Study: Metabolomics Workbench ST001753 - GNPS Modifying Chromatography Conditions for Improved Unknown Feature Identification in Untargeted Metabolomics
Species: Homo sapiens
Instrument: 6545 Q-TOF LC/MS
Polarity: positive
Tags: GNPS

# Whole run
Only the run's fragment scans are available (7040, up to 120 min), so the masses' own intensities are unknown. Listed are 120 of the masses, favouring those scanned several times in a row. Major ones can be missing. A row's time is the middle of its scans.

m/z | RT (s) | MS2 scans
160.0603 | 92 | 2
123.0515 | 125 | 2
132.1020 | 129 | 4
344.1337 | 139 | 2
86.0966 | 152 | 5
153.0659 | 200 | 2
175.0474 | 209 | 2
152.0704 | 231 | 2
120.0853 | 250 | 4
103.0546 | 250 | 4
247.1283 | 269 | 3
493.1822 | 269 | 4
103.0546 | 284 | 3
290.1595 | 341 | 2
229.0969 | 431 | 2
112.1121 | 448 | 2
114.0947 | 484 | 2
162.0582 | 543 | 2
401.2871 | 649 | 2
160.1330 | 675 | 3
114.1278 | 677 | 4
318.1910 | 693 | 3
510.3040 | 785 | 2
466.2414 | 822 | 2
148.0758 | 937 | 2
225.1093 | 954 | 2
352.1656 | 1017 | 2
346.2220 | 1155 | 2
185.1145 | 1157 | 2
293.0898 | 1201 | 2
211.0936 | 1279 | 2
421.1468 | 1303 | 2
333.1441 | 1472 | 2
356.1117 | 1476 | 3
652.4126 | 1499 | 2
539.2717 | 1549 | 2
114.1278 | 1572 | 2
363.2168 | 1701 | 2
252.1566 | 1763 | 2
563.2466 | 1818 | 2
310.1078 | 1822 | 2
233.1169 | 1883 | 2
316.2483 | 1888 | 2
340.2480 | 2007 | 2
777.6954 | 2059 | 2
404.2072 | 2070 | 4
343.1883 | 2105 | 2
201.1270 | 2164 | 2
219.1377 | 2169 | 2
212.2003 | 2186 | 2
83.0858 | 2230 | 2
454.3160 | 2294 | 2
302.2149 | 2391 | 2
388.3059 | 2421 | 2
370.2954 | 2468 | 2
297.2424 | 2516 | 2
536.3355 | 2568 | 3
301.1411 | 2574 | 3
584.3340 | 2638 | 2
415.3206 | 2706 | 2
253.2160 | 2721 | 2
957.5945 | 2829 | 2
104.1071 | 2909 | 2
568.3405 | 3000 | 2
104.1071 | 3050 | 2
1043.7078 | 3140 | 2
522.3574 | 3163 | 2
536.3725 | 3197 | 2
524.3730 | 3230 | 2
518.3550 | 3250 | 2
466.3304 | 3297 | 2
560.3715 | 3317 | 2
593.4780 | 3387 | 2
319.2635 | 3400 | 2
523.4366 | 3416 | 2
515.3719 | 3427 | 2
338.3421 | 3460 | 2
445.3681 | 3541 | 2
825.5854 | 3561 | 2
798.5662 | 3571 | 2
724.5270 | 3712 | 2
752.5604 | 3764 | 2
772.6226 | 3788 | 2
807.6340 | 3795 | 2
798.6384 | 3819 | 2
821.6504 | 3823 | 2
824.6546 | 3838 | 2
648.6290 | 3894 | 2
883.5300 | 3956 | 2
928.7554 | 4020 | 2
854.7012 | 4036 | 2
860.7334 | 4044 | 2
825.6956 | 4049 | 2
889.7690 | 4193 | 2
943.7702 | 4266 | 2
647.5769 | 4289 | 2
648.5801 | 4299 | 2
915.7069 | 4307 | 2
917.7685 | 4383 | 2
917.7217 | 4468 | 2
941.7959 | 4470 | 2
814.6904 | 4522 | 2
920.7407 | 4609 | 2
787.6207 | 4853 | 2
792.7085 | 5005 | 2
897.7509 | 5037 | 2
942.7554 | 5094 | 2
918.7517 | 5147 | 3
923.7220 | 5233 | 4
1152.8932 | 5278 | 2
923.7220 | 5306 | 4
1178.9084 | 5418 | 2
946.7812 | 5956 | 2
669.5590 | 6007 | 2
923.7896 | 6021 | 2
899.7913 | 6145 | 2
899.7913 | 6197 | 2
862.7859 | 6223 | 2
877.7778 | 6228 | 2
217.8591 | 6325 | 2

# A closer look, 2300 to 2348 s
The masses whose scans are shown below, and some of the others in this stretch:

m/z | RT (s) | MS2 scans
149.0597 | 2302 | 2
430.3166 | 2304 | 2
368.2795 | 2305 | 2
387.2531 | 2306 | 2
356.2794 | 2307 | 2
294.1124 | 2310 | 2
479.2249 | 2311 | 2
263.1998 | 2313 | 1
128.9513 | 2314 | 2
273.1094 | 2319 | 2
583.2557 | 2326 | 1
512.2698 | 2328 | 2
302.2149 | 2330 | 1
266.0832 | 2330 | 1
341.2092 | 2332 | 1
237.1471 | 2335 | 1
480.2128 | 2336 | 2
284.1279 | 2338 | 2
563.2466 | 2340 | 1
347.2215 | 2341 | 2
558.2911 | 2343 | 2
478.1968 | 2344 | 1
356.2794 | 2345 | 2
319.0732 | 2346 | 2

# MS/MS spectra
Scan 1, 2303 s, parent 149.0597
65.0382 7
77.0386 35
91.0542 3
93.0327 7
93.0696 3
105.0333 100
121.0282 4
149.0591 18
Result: Composition C9H9O2+; not identified further.
Ranked candidates: 2-Hydroxyethyl benzoate, O=C(OCCO)c1ccccc1 as [M+H-H2O]+ 0.39; 2-phenyl-1,3-dioxolan-2-ol, OC1(c2ccccc2)OCCO1 as [M+H-H2O]+ 0.06; Vinyl benzoate, C=COC(=O)c1ccccc1 as [M+H]+ 0.06; Cinnamic acid, O=C(O)C=Cc1ccccc1 as [M+H]+ 0.04; other 0.45

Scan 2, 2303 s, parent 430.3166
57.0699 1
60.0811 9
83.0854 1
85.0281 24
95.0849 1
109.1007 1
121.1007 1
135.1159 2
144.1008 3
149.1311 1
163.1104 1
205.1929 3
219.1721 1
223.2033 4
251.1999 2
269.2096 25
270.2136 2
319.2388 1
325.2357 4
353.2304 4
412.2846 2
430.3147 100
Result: [M+H]+ of CAR 16:1;O2, C23H43NO6 (rule-based lipid annotation). Only the carbons, unsaturation and extra oxygens of the chain are known.

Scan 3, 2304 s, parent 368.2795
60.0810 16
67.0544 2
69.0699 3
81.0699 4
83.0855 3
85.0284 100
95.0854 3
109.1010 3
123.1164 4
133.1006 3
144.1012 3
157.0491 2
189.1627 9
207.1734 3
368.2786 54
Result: CAR 14:2, C21H37NO4, [M+H]+; acylcarnitine by its class-specific fragments.

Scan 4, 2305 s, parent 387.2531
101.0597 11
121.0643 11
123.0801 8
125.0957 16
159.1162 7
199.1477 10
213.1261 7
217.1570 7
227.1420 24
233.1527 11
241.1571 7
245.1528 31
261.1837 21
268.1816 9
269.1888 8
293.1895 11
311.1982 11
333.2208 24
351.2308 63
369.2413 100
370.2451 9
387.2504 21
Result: Composition C24H35O4+; not identified further. Class: Steroids and steroid derivatives.
Ranked candidates: 12alpha-hydroxy-3-oxochola-4,6-dien-24-oate, CC(CCC(=O)O)C1CCC2C3C=CC4=CC(=O)CCC4(C)C3CC(O)C12C as [M+H]+ 0.21; 7alpha,12alpha-dihydroxy-3-oxochol-4-en-24-oate, CC(CCC(=O)O)C1CCC2C3C(O)CC4=CC(=O)CCC4(C)C3CC(O)C12C as [M+H-H2O]+ 0.03; other 0.76

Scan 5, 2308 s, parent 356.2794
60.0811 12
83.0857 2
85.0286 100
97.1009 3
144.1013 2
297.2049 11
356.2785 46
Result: Level 3: CAR 13:1 | C20H37NO4 | [M+H]+.

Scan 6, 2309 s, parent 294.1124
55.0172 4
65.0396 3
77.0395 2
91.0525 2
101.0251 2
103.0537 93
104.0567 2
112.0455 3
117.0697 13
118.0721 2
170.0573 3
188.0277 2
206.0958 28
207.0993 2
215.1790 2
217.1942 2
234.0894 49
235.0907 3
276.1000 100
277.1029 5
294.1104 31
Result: Level 2: oxaprozin | C18H15NO3 | [M+H]+ | c1ccc(-c2nc(CCC(=O)O)oc2-c2ccccc2)cc1. Compound class: Organoheterocyclic compounds / Azoles.

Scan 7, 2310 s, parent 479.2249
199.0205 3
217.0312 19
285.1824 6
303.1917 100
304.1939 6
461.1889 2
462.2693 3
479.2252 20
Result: C23H36NaO9+; most likely C23H36O9 as [M+Na]+. No structure assigned.

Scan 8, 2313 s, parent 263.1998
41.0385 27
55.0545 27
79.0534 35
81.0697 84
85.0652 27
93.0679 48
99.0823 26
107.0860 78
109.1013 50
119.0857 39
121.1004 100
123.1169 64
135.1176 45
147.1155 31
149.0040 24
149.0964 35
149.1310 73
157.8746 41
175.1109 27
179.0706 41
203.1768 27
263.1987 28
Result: Composition C17H27O2+; not identified further.

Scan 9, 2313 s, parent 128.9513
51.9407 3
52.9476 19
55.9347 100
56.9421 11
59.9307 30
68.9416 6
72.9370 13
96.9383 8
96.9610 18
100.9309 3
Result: Likely inorganic or metal-containing ion.

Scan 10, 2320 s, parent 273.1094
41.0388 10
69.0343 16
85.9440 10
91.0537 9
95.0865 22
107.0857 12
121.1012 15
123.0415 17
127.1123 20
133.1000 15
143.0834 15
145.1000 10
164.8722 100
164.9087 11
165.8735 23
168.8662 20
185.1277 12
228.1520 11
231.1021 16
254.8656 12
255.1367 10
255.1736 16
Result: Tentative composition C11H17N2O6+. This scan alone may not settle the call. Some main peaks are unassigned, so the spectrum may be mixed.

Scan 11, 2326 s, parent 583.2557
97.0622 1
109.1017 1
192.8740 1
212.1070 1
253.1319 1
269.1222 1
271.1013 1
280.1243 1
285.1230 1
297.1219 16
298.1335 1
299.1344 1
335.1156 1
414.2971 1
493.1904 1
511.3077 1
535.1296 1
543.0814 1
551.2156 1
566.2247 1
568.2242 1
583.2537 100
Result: C33H35N4O6+; most likely C33H34N4O6 as [M+H]+. No structure assigned.
Ranked candidates for C33H34N4O6 [M+H]+: C=CC1=C(C)C(=O)NC1=Cc1[nH]c(Cc2[nH]c3c(c2CCC(=O)O)C(C)C2=C(C=C)C(=O)NC2=C3)c(CCC(=O)O)c1C 0.14; COc1cn2c(c(Cc3c4n(cc(OC)c3=O)-c3c(ccnc3CC(C)C)C4O)c1=O)C(=O)c1ccnc(CC(C)C)c1-2 (in silico) 0.06; other 0.80

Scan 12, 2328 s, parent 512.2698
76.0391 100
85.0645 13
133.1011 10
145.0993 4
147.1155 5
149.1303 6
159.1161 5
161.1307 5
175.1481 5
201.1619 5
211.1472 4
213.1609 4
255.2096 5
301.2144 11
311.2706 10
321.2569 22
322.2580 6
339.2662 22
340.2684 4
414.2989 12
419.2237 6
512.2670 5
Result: C26H42NO7S+; most likely C26H41NO7S as [M+H]+. No structure assigned. Class: Steroids and steroid derivatives.
Ranked candidates: CC(CCC(=O)NCC(=O)O)C1CCC2C3CC=C4CC(OS(=O)(=O)O)CCC4(C)C3CCC12C as [M+H]+ 0.27; CC(CCC(=O)NCC(=O)O)C1CCC2C3C(O)CC4CC(OS(=O)(=O)O)CCC4(C)C3CCC12C as [M+H-H2O]+ 0.05; other 0.68

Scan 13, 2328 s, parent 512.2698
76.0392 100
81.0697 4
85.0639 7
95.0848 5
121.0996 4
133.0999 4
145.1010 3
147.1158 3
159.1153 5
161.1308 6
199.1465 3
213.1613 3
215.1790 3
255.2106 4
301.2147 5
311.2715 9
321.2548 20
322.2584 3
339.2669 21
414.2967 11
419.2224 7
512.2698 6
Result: C26H42NO7S+; most likely C26H41NO7S as [M+H]+. No structure assigned. Class: Steroids and steroid derivatives.
Ranked candidates: CC(CCC(=O)NCC(=O)O)C1CCC2C3CC=C4CC(OS(=O)(=O)O)CCC4(C)C3CCC12C as [M+H]+ 0.27; CC(CCC(=O)NCC(=O)O)C1CCC2C3C(O)CC4CC(OS(=O)(=O)O)CCC4(C)C3CCC12C as [M+H-H2O]+ 0.05; other 0.68

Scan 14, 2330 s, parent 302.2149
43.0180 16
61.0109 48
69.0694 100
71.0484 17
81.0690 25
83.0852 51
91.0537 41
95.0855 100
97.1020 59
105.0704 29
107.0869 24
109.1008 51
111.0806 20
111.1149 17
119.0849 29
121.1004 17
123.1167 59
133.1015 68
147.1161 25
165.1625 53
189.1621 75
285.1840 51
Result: Small ions: 123.1167 C9H15+, 109.1008 C8H13+, 95.0855 C7H11+, 83.0852 C6H11+, 69.0694 C5H9+. No formula scored well. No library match.

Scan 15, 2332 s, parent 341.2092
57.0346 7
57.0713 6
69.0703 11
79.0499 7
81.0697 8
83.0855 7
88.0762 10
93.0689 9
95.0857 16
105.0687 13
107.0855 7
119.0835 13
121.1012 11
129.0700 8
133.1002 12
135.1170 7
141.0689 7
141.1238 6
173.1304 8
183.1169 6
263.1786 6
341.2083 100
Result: Tentative composition C20H30NaO3+.

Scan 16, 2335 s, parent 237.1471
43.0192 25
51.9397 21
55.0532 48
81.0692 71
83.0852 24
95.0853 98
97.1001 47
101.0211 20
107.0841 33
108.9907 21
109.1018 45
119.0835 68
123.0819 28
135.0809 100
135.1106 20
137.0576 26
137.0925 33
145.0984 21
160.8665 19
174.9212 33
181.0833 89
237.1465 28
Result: Losses from the precursor: C4H8 to 181.0833. Tentative composition C14H21O3+. This spectrum alone may not be enough to confirm it.

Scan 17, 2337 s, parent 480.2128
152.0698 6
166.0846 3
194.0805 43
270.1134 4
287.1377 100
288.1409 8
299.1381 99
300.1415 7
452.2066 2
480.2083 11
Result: C26H30N3O6+; most likely C26H29N3O6 as [M+H]+. No structure assigned. Class: Tetrapyrroles and derivatives.
Ranked candidates for C26H29N3O6 [M+H]+: C=CC1=C(C)C(=Cc2[nH]c(Cc3[nH]c(C=O)c(C)c3CCC(=O)O)c(CCC(=O)O)c2C)NC1=O 0.19; C=CC1=C(C)C(=O)NC1=Cc1[nH]c(Cc2[nH]c(C=O)c(C)c2CCC(=O)O)c(CCC(=O)O)c1C 0.18; other 0.63

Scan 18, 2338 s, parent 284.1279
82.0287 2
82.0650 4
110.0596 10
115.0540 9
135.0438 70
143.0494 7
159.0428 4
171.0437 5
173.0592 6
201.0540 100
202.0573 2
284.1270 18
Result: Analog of Piperine (O=C(C=CC=Cc1ccc2c(c1)OCO2)N1CCCCC1); mass difference -2.0157, -H2. (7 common, 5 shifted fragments) So [M+H]+ of C17H17NO3. Suggests two fewer hydrogens (one more ring or double bond). The scaffold is a hypothesis.

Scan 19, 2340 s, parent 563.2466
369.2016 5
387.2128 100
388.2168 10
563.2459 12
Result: C27H40NaO11+; most likely C27H40O11 as [M+Na]+. No structure assigned.
Ranked candidates for C27H40O11 [M+Na]+: CC12CCC(OC3OC(C(=O)O)C(O)C(O)C3O)CC1CCC1C2C(=O)CC2(C)C1CCC2(O)C(=O)CO 0.14; other 0.86

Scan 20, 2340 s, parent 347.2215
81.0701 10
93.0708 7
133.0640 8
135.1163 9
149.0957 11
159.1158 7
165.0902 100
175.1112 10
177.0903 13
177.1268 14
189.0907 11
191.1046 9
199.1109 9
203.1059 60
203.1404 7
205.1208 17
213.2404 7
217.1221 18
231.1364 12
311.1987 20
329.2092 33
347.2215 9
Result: Composition C21H31O4+; not identified further.

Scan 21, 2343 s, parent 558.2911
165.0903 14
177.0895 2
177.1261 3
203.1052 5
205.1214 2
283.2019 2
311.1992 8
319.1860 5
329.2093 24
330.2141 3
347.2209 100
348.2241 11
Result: Appears at about the same time as scan 19, and together they fit one molecule, C27H40O11, as [M+Na]+ there and [M+NH4]+ here. The ion is then C27H44NO11+.

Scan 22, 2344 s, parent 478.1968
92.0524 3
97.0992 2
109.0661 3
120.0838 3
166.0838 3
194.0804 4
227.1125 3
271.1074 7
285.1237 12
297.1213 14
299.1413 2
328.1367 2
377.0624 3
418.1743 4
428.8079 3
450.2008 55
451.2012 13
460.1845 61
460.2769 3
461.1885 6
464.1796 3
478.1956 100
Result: Composition C26H28N3O6+; not identified further. Class: Tetrapyrroles and derivatives.
Ranked candidates for C26H27N3O6 [M+H]+: C=CC1=C(C)C(=O)N=C1C=c1[nH]c(=Cc2[nH]c(C=O)c(C)c2CCC(=O)O)c(CCC(=O)O)c1C (in silico) 0.06; C=CC1=C(C)C(C=c2[nH]c(=Cc3[nH]c(C=O)c(C)c3CCC(=O)O)c(CCC(=O)O)c2C)=NC1=O (in silico) 0.06; other 0.88

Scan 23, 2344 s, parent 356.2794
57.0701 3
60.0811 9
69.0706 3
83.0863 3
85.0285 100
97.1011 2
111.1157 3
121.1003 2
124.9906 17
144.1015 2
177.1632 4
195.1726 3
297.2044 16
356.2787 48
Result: [M+H]+ of CAR 13:1, C20H37NO4 (rule-based lipid annotation).

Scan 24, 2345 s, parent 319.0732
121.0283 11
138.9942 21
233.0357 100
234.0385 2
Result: Fenofibric acid, CC(C)(Oc1ccc(C(=O)c2ccc(Cl)cc2)cc1)C(=O)O; C17H15ClO4, [M+H]+. No standard was run. Class: Benzene and substituted derivatives.
Ranked candidates for C17H15ClO4 [M+H]+: Fenofibric acid, CC(C)(Oc1ccc(C(=O)c2ccc(Cl)cc2)cc1)C(=O)O 0.97; other 0.03

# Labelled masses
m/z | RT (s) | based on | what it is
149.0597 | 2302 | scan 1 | C9H9O2+
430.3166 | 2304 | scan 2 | CAR 16:1;O2, C23H43NO6 [M+H]+
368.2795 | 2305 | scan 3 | CAR 14:2, C21H37NO4 [M+H]+
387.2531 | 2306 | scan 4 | C24H35O4+
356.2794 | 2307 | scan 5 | CAR 13:1, C20H37NO4 [M+H]+
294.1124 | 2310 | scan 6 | putatively oxaprozin, C18H15NO3 [M+H]+
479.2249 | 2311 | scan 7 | probably C23H36O9 [M+Na]+
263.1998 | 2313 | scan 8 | C17H27O2+
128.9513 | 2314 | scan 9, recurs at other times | probably an inorganic or metal-containing ion (perhaps background, or a peak's tail)
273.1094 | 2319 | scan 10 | tentatively C11H17N2O6+ (the spectrum may be mixed)
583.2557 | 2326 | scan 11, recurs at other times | probably C33H34N4O6 [M+H]+ (perhaps background, or a peak's tail)
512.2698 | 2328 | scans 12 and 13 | probably C26H41NO7S [M+H]+
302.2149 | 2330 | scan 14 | unlabelled
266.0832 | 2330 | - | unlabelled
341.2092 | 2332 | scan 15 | tentatively C20H30NaO3+
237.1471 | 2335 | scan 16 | tentatively C14H21O3+
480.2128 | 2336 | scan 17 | probably C26H29N3O6 [M+H]+
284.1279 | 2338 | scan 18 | probably C17H17NO3 [M+H]+
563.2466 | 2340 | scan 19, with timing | probably [M+Na]+ of the molecule that gives 558.2911 (C27H40O11)
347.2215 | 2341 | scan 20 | C21H31O4+
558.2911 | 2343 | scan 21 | probably C27H40O11 [M+NH4]+
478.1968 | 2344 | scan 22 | C26H28N3O6+
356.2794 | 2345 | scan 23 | CAR 13:1, C20H37NO4 [M+H]+
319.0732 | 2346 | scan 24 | Fenofibric acid, C17H15ClO4 [M+H]+

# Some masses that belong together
- At 2343 s, 2 masses probably come from one molecule, C27H40O11: 558.2911 [M+NH4]+ and 563.2466 [M+Na]+.